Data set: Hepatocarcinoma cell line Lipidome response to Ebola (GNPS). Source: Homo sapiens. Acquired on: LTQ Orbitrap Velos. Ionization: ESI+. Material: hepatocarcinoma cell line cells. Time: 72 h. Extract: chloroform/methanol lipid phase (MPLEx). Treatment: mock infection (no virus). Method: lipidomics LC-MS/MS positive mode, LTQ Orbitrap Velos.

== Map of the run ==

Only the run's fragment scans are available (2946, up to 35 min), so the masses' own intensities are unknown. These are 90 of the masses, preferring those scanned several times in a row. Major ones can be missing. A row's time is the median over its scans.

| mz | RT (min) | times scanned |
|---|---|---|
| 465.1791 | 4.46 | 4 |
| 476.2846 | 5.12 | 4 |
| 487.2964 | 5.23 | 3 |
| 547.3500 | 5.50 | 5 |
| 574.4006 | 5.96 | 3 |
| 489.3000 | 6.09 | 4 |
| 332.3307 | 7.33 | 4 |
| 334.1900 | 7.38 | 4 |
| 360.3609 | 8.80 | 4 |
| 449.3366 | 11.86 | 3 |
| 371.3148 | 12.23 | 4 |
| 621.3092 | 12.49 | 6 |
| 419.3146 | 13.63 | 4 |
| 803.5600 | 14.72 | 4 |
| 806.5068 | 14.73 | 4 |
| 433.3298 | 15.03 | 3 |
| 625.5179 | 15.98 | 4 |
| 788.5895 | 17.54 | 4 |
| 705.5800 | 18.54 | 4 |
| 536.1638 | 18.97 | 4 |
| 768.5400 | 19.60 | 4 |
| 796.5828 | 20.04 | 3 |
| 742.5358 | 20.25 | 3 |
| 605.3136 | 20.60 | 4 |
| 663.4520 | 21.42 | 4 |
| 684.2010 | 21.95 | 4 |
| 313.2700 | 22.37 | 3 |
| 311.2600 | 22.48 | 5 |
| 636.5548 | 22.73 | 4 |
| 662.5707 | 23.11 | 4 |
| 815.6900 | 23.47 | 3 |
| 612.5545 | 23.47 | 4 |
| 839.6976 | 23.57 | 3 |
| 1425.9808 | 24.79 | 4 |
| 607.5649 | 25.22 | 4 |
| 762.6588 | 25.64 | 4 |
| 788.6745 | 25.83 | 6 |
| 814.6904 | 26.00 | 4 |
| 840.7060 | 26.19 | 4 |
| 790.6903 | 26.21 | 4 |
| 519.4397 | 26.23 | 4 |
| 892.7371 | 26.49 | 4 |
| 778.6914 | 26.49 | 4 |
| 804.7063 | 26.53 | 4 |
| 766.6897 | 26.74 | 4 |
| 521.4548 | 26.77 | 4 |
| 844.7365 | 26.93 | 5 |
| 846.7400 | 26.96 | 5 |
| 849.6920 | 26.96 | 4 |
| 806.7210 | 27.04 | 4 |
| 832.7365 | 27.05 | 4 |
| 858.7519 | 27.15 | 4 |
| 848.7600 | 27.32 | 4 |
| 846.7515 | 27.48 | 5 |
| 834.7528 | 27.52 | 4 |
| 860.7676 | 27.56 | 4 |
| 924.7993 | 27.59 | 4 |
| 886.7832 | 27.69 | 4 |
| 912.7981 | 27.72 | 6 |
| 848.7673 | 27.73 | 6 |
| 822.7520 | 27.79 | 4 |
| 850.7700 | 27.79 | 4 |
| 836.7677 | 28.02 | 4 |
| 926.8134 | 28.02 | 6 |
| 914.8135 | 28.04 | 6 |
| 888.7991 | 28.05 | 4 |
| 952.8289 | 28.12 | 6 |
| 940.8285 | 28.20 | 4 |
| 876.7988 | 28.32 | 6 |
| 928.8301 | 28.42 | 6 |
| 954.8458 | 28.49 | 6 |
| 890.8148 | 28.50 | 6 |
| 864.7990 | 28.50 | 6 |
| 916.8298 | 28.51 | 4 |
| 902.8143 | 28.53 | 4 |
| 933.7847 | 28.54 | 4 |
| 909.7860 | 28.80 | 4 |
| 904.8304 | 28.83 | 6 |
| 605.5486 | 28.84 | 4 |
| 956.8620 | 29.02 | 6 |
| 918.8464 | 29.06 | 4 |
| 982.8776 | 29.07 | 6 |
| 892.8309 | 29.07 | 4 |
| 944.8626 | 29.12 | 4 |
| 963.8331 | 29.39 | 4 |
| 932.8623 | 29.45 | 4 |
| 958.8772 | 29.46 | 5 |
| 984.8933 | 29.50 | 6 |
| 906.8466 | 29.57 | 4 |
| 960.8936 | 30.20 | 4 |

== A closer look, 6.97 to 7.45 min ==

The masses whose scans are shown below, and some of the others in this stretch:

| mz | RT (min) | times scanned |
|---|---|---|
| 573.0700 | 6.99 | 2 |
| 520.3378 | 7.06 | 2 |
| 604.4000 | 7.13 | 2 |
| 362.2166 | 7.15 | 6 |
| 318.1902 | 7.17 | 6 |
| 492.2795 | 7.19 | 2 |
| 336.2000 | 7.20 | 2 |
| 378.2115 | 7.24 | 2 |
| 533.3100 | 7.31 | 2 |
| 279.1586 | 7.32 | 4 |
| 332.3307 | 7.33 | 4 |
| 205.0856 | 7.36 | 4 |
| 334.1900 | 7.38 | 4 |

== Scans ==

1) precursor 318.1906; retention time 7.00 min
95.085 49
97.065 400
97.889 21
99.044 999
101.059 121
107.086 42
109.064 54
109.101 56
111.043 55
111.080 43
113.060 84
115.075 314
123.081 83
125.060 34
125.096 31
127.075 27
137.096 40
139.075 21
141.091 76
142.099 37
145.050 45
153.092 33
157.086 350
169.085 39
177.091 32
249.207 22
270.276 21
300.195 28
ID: Ion C15H28NO6+, likely [M+NH4]+ of C15H24O6; structure open.
Chance of each structure for C15H24O6 [M+NH4]+: CC=COC1C(C2COC(C)(C)O2)OC2OC(C)(C)OC21 (0.11) | something else (0.89)
Peak formulas, by exact mass: 157.086 C8H13O3+ | 145.050 C6H9O4+ | 141.091 C8H13O2+ | 123.081 C8H11O+ | 115.075 C6H11O2+ | 113.060 C6H9O2+ | 111.080 C7H11O+ | 111.043 C6H7O2+ | 109.101 C8H13+ | 109.064 C7H9O+ | 107.086 C8H11+ | 101.059 C5H9O2+ | 99.044 C5H7O2+ | 97.065 C6H9O+ | 95.085 C7H11+

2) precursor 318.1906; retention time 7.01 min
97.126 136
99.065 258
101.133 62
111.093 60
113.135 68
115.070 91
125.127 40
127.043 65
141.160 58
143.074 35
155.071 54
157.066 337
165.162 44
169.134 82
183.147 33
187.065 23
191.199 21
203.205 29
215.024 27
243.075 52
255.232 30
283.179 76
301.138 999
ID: The ion is C15H28NO6+. A better scan would help confirm this. Much of the strong signal is not assigned to this ion.

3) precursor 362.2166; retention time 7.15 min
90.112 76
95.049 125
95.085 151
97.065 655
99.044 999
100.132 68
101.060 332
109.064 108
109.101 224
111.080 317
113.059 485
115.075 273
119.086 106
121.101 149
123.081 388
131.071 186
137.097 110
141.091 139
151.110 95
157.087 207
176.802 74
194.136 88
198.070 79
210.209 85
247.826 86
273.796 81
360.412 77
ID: Ion C17H32NO7+, likely [M+NH4]+ of C17H28O7; structure open.
Peak formulas, by exact mass: 157.087 C8H13O3+ | 141.091 C8H13O2+ | 137.097 C9H13O+ | 131.071 C6H11O3+ | 123.081 C8H11O+ | 121.101 C9H13+ | 119.086 C9H11+ | 115.075 C6H11O2+ | 113.059 C6H9O2+ | 111.080 C7H11O+ | 109.101 C8H13+ | 109.064 C7H9O+ | 101.060 C5H9O2+ | 99.044 C5H7O2+ | 97.065 C6H9O+ | 95.085 C7H11+ | 95.049 C6H7O+

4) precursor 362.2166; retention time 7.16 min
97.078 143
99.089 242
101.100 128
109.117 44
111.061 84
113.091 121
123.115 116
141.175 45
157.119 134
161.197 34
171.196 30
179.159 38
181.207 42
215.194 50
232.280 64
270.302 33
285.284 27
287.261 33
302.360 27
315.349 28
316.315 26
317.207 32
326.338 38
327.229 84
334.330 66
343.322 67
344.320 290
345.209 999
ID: The ion is C17H32NO7+. A better scan would help confirm this. Much of the strong signal is not assigned to this ion.

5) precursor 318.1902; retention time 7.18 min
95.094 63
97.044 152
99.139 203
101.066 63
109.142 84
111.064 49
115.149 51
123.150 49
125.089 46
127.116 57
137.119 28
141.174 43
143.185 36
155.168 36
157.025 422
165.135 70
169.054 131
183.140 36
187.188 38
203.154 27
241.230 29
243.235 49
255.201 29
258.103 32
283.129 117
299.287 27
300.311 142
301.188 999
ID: The ion is C15H28NO6+. A better scan would help confirm this. Much of the strong signal is not assigned to this ion.

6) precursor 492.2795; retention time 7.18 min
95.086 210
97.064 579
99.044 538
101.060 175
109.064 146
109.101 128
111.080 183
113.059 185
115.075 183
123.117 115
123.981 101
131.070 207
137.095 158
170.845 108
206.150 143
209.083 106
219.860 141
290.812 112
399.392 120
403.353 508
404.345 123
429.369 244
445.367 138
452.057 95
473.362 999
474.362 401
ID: The ion is C23H42NO10+. A better scan would help confirm this.

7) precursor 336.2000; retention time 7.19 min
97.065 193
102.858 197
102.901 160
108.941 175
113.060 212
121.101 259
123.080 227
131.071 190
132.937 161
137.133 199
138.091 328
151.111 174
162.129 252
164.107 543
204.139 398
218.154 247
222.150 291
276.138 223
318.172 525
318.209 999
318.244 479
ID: Tentative composition C15H30NO7+. This ion alone may not settle the call.

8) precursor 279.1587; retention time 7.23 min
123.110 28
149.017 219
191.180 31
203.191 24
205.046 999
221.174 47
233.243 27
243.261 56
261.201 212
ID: The ion is C16H23O4+. A better scan would help confirm this. Much of the strong signal is not assigned to this ion.

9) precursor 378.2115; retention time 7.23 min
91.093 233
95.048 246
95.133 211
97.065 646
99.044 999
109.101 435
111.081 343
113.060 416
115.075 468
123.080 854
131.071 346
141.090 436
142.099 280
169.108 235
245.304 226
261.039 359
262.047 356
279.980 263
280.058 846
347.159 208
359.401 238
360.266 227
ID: Tentative composition C17H32NO8+. This spectrum alone may not be enough to confirm it.
Peak formulas, by exact mass: 141.090 C8H13O2+ | 131.071 C6H11O3+ | 123.080 C8H11O+ | 115.075 C6H11O2+ | 113.060 C6H9O2+ | 111.081 C7H11O+ | 109.101 C8H13+ | 99.044 C5H7O2+ | 97.065 C6H9O+ | 95.048 C6H7O+

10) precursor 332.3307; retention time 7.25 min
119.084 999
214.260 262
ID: Tentative composition C23H42N+.

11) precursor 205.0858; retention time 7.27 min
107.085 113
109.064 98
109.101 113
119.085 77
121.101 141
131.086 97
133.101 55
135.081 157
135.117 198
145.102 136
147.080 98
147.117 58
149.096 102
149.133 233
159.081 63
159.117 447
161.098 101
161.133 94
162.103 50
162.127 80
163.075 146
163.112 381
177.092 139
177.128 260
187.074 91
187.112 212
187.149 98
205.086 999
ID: Tentative composition C12H13O3+. A better scan would help confirm this.

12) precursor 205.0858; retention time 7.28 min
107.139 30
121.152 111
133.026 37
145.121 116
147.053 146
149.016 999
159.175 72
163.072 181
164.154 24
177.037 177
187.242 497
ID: Tentative composition C12H13O3+. A better scan would help confirm this. Much of the strong signal is not assigned to this ion.

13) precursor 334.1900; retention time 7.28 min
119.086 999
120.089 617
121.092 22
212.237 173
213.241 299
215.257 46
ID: Low-mass fragments fit 119.086 C9H11+. No confident formula. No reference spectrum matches.

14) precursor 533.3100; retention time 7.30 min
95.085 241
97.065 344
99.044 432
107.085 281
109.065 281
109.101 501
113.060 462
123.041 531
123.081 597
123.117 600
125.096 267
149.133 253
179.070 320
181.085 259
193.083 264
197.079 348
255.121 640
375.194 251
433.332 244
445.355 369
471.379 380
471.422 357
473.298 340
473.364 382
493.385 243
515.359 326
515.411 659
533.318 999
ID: Tentative composition C30H45O8+.

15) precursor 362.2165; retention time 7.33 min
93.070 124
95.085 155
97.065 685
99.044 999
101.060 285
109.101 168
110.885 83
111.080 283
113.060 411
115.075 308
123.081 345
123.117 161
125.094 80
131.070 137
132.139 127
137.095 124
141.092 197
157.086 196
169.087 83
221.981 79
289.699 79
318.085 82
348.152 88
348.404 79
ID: Ion C17H32NO7+, likely [M+NH4]+ of C17H28O7; structure open.
Peak formulas, by exact mass: 169.087 C9H13O3+ | 157.086 C8H13O3+ | 141.092 C8H13O2+ | 137.095 C9H13O+ | 131.070 C6H11O3+ | 123.117 C9H15+ | 123.081 C8H11O+ | 115.075 C6H11O2+ | 113.060 C6H9O2+ | 111.080 C7H11O+ | 109.101 C8H13+ | 101.060 C5H9O2+ | 99.044 C5H7O2+ | 97.065 C6H9O+ | 95.085 C7H11+ | 93.070 C7H9+

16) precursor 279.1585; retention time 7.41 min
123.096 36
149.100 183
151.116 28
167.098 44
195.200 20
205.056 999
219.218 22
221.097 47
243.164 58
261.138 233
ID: The ion is C16H23O4+. A better scan would help confirm this. Much of the strong signal is not assigned to this ion.

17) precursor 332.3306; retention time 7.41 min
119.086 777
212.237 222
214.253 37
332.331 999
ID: Likely dodecyl-[(4-ethylphenyl)methyl]-dimethylazanium, CCCCCCCCCCCC[N+](C)(C)Cc1ccc(CC)cc1 or a close isomer (C23H42N, [M]+). Likely class: Benzene and substituted derivatives.
Peak formulas, by exact mass: 332.331 precursor | 214.253 C14H32N+ | 212.237 C14H30N+ | 119.086 C9H11+

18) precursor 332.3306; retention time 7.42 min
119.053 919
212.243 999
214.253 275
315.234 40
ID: The ion is C23H42N+. A better scan would help confirm this. Much of the strong signal is not assigned to this ion.

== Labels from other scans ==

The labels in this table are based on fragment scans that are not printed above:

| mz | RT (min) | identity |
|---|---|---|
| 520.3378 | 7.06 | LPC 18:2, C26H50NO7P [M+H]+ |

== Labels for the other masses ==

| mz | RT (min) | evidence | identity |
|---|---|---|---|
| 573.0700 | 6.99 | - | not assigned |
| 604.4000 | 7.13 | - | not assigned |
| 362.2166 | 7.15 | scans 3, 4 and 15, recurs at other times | probably C17H28O7 [M+NH4]+ (perhaps background, or a peak's tail) |
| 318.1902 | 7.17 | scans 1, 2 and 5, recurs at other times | probably C15H24O6 [M+NH4]+ (perhaps background, or a peak's tail) |
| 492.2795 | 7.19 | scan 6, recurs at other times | probably C23H42NO10+ (perhaps background, or a peak's tail) |
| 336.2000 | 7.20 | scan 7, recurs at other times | tentatively C15H30NO7+ (perhaps background, or a peak's tail) |
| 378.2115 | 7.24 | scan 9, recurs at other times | tentatively C17H32NO8+ (perhaps background, or a peak's tail) |
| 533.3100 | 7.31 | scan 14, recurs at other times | tentatively C30H45O8+ (perhaps background, or a peak's tail) |
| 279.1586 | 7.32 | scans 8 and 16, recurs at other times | probably C16H23O4+ (the spectrum may be mixed) (perhaps background, or a peak's tail) |
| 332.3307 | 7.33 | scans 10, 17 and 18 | likely dodecyl-[(4-ethylphenyl)methyl]-dimethylazanium or an isomer, C23H42N [M]+, usually a lab contaminant |
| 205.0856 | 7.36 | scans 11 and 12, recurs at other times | tentatively C12H13O3+ (perhaps background, or a peak's tail) |
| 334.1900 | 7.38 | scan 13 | not assigned |